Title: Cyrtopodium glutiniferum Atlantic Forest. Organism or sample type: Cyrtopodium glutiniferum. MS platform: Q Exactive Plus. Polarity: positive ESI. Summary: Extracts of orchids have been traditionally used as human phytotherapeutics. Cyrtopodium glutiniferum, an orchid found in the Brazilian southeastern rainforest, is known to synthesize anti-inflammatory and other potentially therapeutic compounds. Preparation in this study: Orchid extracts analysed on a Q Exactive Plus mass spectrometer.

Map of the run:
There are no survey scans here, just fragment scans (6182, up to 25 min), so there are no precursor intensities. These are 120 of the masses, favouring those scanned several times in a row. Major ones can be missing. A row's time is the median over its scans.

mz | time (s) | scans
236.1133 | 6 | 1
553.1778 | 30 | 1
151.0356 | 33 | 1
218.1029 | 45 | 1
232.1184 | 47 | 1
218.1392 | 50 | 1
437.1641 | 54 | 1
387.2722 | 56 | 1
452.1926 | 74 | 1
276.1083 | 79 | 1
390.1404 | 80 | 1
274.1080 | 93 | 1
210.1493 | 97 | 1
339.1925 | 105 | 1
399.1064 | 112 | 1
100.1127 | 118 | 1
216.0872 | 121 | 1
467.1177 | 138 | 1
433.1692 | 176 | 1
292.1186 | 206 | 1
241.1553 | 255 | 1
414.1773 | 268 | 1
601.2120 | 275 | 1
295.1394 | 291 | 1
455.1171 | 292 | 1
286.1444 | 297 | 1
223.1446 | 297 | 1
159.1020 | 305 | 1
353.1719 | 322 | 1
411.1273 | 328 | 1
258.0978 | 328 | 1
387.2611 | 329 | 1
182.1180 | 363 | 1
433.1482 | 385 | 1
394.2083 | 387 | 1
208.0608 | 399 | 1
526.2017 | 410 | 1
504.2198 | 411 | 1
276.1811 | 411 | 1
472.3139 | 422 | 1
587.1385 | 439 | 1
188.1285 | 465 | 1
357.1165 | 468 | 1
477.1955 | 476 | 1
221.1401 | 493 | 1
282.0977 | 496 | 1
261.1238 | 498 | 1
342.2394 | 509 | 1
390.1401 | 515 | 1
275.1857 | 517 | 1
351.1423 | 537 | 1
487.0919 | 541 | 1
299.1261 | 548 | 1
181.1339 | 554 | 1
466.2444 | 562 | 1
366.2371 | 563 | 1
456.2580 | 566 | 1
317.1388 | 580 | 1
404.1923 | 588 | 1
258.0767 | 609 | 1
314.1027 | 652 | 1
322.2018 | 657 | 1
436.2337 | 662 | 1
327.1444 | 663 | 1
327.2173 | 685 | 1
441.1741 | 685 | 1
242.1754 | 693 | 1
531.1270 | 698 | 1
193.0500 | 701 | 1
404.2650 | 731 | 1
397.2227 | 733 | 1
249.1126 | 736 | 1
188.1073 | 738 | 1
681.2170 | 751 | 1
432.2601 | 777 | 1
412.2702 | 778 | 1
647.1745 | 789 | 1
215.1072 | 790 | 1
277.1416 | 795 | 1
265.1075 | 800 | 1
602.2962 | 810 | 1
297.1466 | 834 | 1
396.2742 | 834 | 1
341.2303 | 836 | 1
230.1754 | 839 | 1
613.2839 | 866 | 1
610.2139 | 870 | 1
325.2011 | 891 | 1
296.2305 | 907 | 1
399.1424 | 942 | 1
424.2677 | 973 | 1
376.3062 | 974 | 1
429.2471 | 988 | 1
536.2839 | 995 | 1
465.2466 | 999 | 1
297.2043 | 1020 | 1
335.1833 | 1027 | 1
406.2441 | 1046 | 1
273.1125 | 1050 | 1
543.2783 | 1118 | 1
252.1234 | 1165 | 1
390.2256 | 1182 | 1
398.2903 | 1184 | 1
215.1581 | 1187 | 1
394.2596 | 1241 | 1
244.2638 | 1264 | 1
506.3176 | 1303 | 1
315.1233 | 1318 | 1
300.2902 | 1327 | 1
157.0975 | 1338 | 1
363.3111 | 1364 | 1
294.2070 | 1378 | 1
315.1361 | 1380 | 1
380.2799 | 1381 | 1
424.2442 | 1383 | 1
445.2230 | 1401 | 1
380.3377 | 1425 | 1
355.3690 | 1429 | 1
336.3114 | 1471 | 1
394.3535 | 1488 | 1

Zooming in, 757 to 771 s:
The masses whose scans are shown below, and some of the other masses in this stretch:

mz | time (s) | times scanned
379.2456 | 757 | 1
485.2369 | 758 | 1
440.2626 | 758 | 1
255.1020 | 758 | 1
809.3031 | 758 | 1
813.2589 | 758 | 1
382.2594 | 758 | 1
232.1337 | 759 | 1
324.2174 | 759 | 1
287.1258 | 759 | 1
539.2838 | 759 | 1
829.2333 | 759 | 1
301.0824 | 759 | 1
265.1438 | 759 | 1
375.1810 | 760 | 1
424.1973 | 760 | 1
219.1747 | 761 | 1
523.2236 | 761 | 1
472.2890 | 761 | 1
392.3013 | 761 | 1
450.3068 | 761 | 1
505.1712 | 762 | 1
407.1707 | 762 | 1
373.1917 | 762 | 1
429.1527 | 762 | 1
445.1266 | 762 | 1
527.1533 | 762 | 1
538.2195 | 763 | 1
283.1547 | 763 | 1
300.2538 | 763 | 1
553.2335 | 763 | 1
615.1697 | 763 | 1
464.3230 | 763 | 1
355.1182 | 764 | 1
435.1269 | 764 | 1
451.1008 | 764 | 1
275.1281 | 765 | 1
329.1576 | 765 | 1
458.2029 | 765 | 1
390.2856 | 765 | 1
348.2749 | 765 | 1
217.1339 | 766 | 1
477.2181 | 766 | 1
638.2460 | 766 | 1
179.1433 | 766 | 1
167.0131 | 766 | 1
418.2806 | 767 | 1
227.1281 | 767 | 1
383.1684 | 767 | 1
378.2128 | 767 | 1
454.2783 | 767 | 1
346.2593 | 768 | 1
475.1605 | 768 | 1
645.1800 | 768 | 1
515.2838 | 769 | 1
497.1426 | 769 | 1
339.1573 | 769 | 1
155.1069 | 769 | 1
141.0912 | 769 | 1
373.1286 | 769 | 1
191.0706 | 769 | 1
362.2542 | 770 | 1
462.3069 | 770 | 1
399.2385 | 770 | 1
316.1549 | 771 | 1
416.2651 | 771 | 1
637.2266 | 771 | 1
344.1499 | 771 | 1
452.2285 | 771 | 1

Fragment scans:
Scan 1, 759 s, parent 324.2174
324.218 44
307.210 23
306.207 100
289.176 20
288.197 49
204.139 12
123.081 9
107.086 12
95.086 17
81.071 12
Ion formula C18H30NO4+; adduct and structure open. Confidence 0.98.
Peak assignments:
  324.218 C18H30NO4+ precursor
  306.207 C18H28NO3+ (loss of H2O)
  288.197 C18H26NO2+ (loss of 2 H2O)
  204.139 C13H18NO+
  123.081 C8H11O+
  107.086 C8H11+
  95.086 C7H11+
  81.071 C6H9+

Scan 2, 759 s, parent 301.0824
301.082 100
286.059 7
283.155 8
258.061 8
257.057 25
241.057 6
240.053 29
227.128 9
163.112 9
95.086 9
Ion C15H13N2O5+, likely [M+H]+ of C15H12N2O5; structure open. Confidence 0.93.
Possible structures for C15H12N2O5 [M+H]+ (probability):
  COc1cc2nc3ccc(C(=O)O)cn3c(=O)c2cc1OC, p=0.10
  something else, p=0.90
Peak assignments:
  301.082 C15H13N2O5+ precursor
  286.059 C14H10N2O5+•
  257.057 C13H9N2O4+ (loss of C2H4O)
  240.053 C13H8N2O3+•

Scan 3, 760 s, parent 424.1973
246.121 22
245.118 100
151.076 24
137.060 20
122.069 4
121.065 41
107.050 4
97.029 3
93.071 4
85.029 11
Ion C21H30NO8+, likely [M+NH4]+ of C21H26O8; structure open. Confidence 0.99.
Peak assignments:
  245.118 C15H17O3+
  151.076 C9H11O2+
  137.060 C8H9O2+
  121.065 C8H9O+
  85.029 C4H5O2+

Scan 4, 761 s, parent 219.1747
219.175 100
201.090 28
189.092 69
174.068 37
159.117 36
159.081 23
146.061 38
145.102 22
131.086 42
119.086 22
Ion formula C15H23O+; adduct and structure open. Confidence 1.00.
Peak assignments:
  219.175 C15H23O+ precursor
  159.117 C12H15+ (loss of C3H8O)
  145.102 C11H13+ (loss of C4H10O)
  131.086 C10H11+ (loss of C5H12O)
  119.086 C9H11+

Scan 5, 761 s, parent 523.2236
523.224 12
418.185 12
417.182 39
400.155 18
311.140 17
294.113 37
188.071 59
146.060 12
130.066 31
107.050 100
Ion C32H31N2O5+, likely [M+H]+ of C32H30N2O5; structure open. Confidence 0.96.
Peak assignments:
  523.224 C32H31N2O5+ precursor
  417.182 C25H25N2O4+
  400.155 C25H22NO4+
  311.140 C18H19N2O3+
  294.113 C18H16NO3+
  188.071 C11H10NO2+
  146.060 C9H8NO+
  130.066 C9H8N+
  107.050 C7H7O+

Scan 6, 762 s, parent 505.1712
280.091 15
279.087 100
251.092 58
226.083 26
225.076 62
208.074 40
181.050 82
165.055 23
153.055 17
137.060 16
Best ion formula, uncertain: C25H29O11+. Confidence 0.82.
Peak assignments:
  279.087 C14H15O6+
  251.092 C13H15O5+
  225.076 C11H13O5+
  208.074 C11H12O4+•
  181.050 C9H9O4+
  165.055 C9H9O3+
  153.055 C8H9O3+
  137.060 C8H9O2+

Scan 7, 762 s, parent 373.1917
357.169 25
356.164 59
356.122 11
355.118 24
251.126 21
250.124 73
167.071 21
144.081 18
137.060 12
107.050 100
By mass alone: 144.081 C10H10N+, 107.050 C7H7O+.

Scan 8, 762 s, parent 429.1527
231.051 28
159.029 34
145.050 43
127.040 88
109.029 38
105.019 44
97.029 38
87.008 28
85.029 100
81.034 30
Comes out with scan 3, and the two masses fit one molecule, C21H26O8, as [M+NH4]+ there and [M+Na]+ here. The ion is then C21H26NaO8+.
Peak assignments:
  231.051 C9H11O7+
  159.029 C6H7O5+
  145.050 C6H9O4+
  127.040 C6H7O3+
  109.029 C6H5O2+
  105.019 C3H5O4+
  97.029 C5H5O2+
  87.008 C3H3O3+
  85.029 C4H5O2+
  81.034 C5H5O+

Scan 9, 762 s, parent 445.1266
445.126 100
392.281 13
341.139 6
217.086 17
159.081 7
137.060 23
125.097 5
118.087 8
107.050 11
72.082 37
Comes out with scan 3, and the two masses fit one molecule, C21H26O8, as [M+NH4]+ there and [M+K]+ here. So this ion is probably C21H26KO8+.
Peak assignments:
  445.126 C21H26KO8+ precursor
  217.086 C13H13O3+
  159.081 C11H11O+
  137.060 C8H9O2+
  125.097 C8H13O+
  107.050 C7H7O+

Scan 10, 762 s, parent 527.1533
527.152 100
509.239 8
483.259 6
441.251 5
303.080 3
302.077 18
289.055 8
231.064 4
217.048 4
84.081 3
By mass alone: 84.081 C5H10N+.

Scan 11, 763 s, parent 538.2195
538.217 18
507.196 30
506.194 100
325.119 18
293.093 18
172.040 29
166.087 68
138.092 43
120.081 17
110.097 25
Ion C28H32N3O8+, likely [M+H]+ of C28H31N3O8; structure open. Confidence 0.93.
Peak assignments:
  538.217 C28H32N3O8+ precursor
  506.194 C27H28N3O7+ (loss of CH4O)
  293.093 C17H13N2O3+
  172.040 C10H6NO2+
  166.087 C9H12NO2+
  138.092 C8H12NO+
  120.081 C8H10N+
  110.097 C7H12N+

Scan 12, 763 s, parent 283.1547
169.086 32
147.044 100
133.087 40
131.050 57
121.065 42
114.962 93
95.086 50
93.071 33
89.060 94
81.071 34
Ion C15H23O5+, likely [M+H]+ of C15H22O5; structure open. Confidence 0.74.
Peak assignments:
  169.086 C9H13O3+
  147.044 C9H7O2+
  133.087 C6H13O3+
  131.050 C9H7O+
  121.065 C8H9O+
  95.086 C7H11+
  93.071 C7H9+
  89.060 C4H9O2+
  81.071 C6H9+

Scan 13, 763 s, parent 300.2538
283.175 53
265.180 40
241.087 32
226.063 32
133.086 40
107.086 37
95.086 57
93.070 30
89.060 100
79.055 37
Ion C17H34NO3+, likely [M+NH4]+ of C17H30O3; structure open. Confidence 0.88.
Peak assignments:
  107.086 C8H11+
  95.086 C7H11+
  93.070 C7H9+
  79.055 C6H7+

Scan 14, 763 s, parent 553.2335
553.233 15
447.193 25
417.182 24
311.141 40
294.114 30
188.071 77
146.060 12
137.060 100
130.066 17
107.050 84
Ion C33H33N2O6+, likely [M+H]+ of C33H32N2O6; structure open. Confidence 0.97.
Peak assignments:
  553.233 C33H33N2O6+ precursor
  447.193 C26H27N2O5+
  417.182 C25H25N2O4+
  311.141 C18H19N2O3+
  294.114 C18H16NO3+
  188.071 C11H10NO2+
  146.060 C9H8NO+
  137.060 C8H9O2+
  130.066 C9H8N+
  107.050 C7H7O+

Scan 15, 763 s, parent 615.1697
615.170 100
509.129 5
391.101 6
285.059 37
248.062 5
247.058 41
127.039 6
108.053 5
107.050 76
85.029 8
Ion C28H32NaO14+, likely [M+Na]+ of C28H32O14; structure open. Confidence 0.99.
Peak assignments:
  615.170 C28H32NaO14+ precursor
  509.129 C21H26NaO13+
  391.101 C17H20NaO9+
  285.059 C10H14NaO8+
  247.058 C11H12NaO5+
  127.039 C6H7O3+
  107.050 C7H7O+
  85.029 C4H5O2+

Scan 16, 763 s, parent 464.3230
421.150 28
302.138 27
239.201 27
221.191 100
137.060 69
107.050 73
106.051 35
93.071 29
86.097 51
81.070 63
Best ion formula, uncertain: C23H46NO8+. Confidence 0.51.
Peak assignments:
  239.201 C15H27O2+
  221.191 C15H25O+
  137.060 C8H9O2+
  107.050 C7H7O+
  93.071 C7H9+
  81.070 C6H9+

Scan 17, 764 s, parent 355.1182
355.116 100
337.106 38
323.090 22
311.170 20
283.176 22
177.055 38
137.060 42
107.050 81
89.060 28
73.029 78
By mass alone: 107.050 C7H7O+, 89.060 C4H9O2+, 73.029 C3H5O2+.

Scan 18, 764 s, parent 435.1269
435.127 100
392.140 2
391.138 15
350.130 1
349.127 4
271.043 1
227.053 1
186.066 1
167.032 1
Ion C19H24NaO10+, likely [M+Na]+ of C19H24O10; structure open. Confidence 0.96.
Possible structures for C19H24O10 [M+Na]+ (probability):
  C=CCc1ccc(OC2OC(COC(=O)CC(=O)O)C(O)C(O)C2O)c(OC)c1, p=0.45
  something else, p=0.55
Peak assignments:
  435.127 C19H24NaO10+ precursor
  391.138 C18H24NaO8+ (loss of CO2)
  349.127 C16H22NaO7+ (loss of C3H2O3)
  271.043 C9H12NaO8+

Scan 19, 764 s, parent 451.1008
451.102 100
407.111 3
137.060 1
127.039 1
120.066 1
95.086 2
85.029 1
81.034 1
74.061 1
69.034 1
Appears at about the same time as scan 18, and together they fit one molecule, C19H24O10, as [M+Na]+ there and [M+K]+ here. Without that clue: Best ion formula, uncertain: C22H20NaO9+. A better scan would help confirm this. Confidence 0.71.
Peak assignments:
  451.102 C22H20NaO9+ precursor
  407.111 C21H20NaO7+ (loss of CO2)
  137.060 C8H9O2+
  127.039 C6H7O3+
  95.086 C7H11+
  85.029 C4H5O2+
  81.034 C5H5O+
  69.034 C4H5O+

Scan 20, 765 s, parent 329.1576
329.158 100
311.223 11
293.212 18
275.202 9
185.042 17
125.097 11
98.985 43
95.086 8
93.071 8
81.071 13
Best ion formula, uncertain: C14H26NaO7+. The call may need more than this one scan. Confidence 0.55.
Peak assignments:
  329.158 C14H26NaO7+ precursor
  185.042 C6H10NaO5+
  125.097 C8H13O+
  95.086 C7H11+
  93.071 C7H9+
  81.071 C6H9+

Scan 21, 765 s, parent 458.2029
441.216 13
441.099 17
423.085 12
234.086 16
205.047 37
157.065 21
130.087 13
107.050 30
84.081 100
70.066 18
By mass alone: 157.065 C11H9O+, 130.087 C6H12NO2+, 107.050 C7H7O+, 84.081 C5H10N+, 70.066 C4H8N+.

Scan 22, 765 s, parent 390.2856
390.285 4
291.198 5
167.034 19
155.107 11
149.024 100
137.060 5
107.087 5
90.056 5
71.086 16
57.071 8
Best ion formula, uncertain: C20H40NO6+. The call may need more than this one scan. Confidence 0.72.
Peak assignments:
  390.285 C20H40NO6+ precursor
  291.198 C18H27O3+
  167.034 C8H7O4+
  155.107 C9H15O2+
  149.024 C8H5O3+
  137.060 C8H9O2+
  107.087 C8H11+
  71.086 C5H11+
  57.071 C4H9+

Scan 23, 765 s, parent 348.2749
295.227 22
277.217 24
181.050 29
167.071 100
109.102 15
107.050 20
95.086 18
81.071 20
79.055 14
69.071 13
Ion C18H38NO5+, likely [M+NH4]+ of C18H34O5; structure open. Confidence 0.73.
Peak assignments:
  277.217 C18H29O2+
  167.071 C9H11O3+
  109.102 C8H13+
  107.050 C7H7O+
  95.086 C7H11+
  81.071 C6H9+
  79.055 C6H7+
  69.071 C5H9+

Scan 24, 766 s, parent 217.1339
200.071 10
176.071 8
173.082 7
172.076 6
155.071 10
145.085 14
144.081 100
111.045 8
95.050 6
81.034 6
[M+H]+ of C13H16N2O; probably C3:0 Tryptamine, CCC(=O)NCCc1c[nH]c2ccccc12 or a near isomer. Confidence 0.76. Class: Indoles and derivatives.
Possible structures for C13H16N2O [M+H]+ (probability):
  C3:0 Tryptamine, CCC(=O)NCCc1c[nH]c2ccccc12, p=0.27
  something else, p=0.73
Peak assignments:
  172.076 C11H10NO+ (loss of C2H7N)
  144.081 C10H10N+ (loss of C3H7NO)
  95.050 C6H7O+
  81.034 C5H5O+

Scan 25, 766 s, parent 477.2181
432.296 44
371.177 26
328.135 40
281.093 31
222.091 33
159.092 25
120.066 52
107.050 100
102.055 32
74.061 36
Ion C31H29N2O3+, likely [M+H]+ of C31H28N2O3; structure open. A better scan would help confirm this. Confidence 0.85.
Peak assignments:
  371.177 C24H23N2O2+
  328.135 C22H18NO2+
  281.093 C16H13N2O3+
  120.066 C4H10NO3+
  107.050 C7H7O+
  102.055 C4H8NO2+
  74.061 C3H8NO+

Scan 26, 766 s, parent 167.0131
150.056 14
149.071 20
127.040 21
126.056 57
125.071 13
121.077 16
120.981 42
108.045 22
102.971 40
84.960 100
Probably not a sample metabolite as such: calcium adduct ion, CaC5H7N2O2+. Confidence 0.65.

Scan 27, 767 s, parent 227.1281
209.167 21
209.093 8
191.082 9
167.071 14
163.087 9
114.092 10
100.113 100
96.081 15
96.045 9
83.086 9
Ion C12H19O4+, likely [M+H]+ of C12H18O4; structure open. Some main peaks are unassigned, so the spectrum may be mixed.

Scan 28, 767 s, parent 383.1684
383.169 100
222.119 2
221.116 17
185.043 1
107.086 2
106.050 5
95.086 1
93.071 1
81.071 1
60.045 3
Ion C17H28NaO8+, likely [M+Na]+ of C17H28O8; structure open. Confidence 0.99.
Peak assignments:
  383.169 C17H28NaO8+ precursor
  221.116 C11H18NaO3+
  185.043 C6H10NaO5+
  107.086 C8H11+
  95.086 C7H11+
  93.071 C7H9+
  81.071 C6H9+

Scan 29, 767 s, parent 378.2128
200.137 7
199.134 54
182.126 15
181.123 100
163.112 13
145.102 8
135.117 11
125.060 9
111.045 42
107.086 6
Comes out with scan 28, and together they fit one molecule, C17H28O8, as [M+Na]+ there and [M+NH4]+ here. The ion is then C17H32NO8+.
Peak assignments:
  199.134 C11H19O3+
  181.123 C11H17O2+
  163.112 C11H15O+
  145.102 C11H13+
  135.117 C10H15+
  125.060 C7H9O2+
  111.045 C6H7O2+
  107.086 C8H11+

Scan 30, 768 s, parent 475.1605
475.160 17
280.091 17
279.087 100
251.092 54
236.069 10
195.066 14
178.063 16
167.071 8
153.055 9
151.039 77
Best ion formula, uncertain: C24H27O10+. Confidence 0.82.
Peak assignments:
  475.160 C24H27O10+ precursor
  279.087 C14H15O6+
  251.092 C13H15O5+
  195.066 C10H11O4+
  178.063 C10H10O3+•
  167.071 C9H11O3+
  153.055 C8H9O3+
  151.039 C8H7O3+

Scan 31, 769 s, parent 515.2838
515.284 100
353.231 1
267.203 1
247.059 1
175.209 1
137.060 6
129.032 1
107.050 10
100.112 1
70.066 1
Precursor loses C6H10O5 to 353.231. By mass alone: 107.050 C7H7O+, 100.112 C6H14N+, 70.066 C4H8N+.

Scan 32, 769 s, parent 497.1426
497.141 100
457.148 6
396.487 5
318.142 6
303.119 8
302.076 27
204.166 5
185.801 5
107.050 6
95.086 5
By mass alone: 107.050 C7H7O+, 95.086 C7H11+.

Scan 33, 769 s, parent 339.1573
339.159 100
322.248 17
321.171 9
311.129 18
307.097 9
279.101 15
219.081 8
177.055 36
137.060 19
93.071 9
Best ion formula, uncertain: C19H24NaO4+. Confidence 0.60.
Possible structures for C19H24O4 [M+Na]+ (probability):
  3,4-dihydroxy-9,10-secoandrosta-1,3,5(10)-triene-9,17-dione, Cc1ccc(O)c(O)c1CCC1C(=O)CCC2(C)C(=O)CCC12, p=0.20
  something else, p=0.80
Peak assignments:
  339.159 C19H24NaO4+ precursor
  279.101 C16H16NaO3+ (loss of C3H8O)
  219.081 C16H11O+
  177.055 C10H9O3+
  137.060 C8H9O2+
  93.071 C7H9+

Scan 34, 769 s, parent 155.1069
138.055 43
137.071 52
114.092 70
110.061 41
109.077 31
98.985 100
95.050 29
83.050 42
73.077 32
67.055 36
By mass alone: 114.092 C6H12NO+, 110.061 C6H8NO+, 109.077 C6H9N2+, 95.050 C6H7O+, 83.050 C5H7O+.

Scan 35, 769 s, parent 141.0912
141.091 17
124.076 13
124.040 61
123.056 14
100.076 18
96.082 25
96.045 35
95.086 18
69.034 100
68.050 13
Ion formula C8H13O2+; adduct and structure open. Some main peaks are unassigned, so the spectrum may be mixed.

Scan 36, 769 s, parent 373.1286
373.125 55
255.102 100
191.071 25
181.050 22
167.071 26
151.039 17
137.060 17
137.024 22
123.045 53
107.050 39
By mass alone: 151.039 C8H7O3+, 137.024 C7H5O3+, 123.045 C7H7O2+, 107.050 C7H7O+.

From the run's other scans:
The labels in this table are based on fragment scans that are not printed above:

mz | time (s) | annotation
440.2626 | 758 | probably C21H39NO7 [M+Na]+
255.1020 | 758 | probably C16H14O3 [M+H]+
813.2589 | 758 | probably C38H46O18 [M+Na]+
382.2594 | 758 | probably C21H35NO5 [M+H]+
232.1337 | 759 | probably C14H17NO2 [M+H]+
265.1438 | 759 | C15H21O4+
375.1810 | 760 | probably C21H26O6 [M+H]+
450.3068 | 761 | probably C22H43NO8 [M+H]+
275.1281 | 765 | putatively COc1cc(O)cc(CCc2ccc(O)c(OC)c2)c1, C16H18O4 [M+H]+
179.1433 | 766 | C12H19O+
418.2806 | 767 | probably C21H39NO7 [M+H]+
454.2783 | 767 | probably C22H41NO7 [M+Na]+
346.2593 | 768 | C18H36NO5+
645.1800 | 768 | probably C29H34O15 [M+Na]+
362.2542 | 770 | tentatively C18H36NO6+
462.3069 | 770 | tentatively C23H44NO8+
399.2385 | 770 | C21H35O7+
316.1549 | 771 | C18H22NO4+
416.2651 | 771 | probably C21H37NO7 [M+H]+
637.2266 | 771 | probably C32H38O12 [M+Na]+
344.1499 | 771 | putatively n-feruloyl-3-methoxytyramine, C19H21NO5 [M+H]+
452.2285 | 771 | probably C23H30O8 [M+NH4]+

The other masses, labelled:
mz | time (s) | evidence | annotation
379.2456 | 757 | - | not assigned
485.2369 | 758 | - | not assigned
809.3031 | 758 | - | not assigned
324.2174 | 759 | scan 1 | C18H30NO4+
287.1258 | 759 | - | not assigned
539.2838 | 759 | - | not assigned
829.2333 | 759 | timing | probably [M+K]+ of the molecule that gives 813.2589 (C38H46O18)
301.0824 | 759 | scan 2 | probably C15H12N2O5 [M+H]+
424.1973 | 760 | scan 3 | probably C21H26O8 [M+NH4]+
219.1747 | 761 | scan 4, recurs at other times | C15H23O+ (perhaps background, or a peak's tail)
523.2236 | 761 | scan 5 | probably C32H30N2O5 [M+H]+
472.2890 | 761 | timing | probably [M+Na]+ of the molecule that gives 450.3068 (C22H43NO8)
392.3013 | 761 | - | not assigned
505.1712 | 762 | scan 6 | tentatively C25H29O11+
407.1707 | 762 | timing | probably [M+H]+ of the molecule that gives 424.1973 (C21H26O8)
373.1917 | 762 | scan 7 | not assigned
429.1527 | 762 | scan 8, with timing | probably [M+Na]+ of the molecule that gives 424.1973 (C21H26O8)
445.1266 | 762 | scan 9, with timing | probably [M+K]+ of the molecule that gives 424.1973 (C21H26O8)
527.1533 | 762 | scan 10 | not assigned
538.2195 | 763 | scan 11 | probably C28H31N3O8 [M+H]+
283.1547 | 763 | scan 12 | probably C15H22O5 [M+H]+
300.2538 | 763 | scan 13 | probably C17H30O3 [M+NH4]+
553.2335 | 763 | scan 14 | probably C33H32N2O6 [M+H]+
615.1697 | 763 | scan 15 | probably C28H32O14 [M+Na]+
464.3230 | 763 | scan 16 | tentatively C23H46NO8+
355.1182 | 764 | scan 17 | not assigned
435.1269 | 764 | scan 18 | probably C19H24O10 [M+Na]+
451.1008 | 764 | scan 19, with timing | tentatively C22H20NaO9+, though it may just be [M+K]+ of the molecule that gives 435.1269 (C19H24O10)
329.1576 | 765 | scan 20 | tentatively C14H26NaO7+
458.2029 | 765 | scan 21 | not assigned
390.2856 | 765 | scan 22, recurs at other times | tentatively C20H40NO6+ (perhaps background, or a peak's tail)
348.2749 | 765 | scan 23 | probably C18H34O5 [M+NH4]+
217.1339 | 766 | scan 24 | likely C3:0 Tryptamine or an isomer, C13H16N2O [M+H]+
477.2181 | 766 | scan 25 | probably C31H28N2O3 [M+H]+
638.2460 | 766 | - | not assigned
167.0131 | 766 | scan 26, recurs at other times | probably a calcium adduct ion (perhaps background, or a peak's tail)
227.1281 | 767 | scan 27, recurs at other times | probably C12H18O4 [M+H]+ (the spectrum may be mixed) (perhaps background, or a peak's tail)
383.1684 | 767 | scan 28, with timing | probably [M+Na]+ of the molecule that gives 378.2128 (C17H28O8)
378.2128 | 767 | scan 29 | probably C17H28O8 [M+NH4]+
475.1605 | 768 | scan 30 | tentatively C24H27O10+
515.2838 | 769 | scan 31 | not assigned
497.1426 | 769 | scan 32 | not assigned
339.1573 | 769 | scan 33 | tentatively C19H24NaO4+
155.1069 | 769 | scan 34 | not assigned
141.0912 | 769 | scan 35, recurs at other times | probably C8H13O2+ (the spectrum may be mixed) (perhaps background, or a peak's tail)
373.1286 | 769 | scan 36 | not assigned
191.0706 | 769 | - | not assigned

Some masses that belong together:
- At 758 s, 2 masses probably come from one molecule, C38H46O18: 813.2589 [M+Na]+ and 829.2333 [M+K]+.
- At 760 s, 4 masses probably come from one molecule, C21H26O8: 424.1973 [M+NH4]+, 407.1707 [M+H]+, 429.1527 [M+Na]+ and 445.1266 [M+K]+.
- At 761 s, 2 masses probably come from one molecule, C22H43NO8: 450.3068 [M+H]+ and 472.2890 [M+Na]+.
- At 767 s, 2 masses probably come from one molecule, C17H28O8: 378.2128 [M+NH4]+ and 383.1684 [M+Na]+.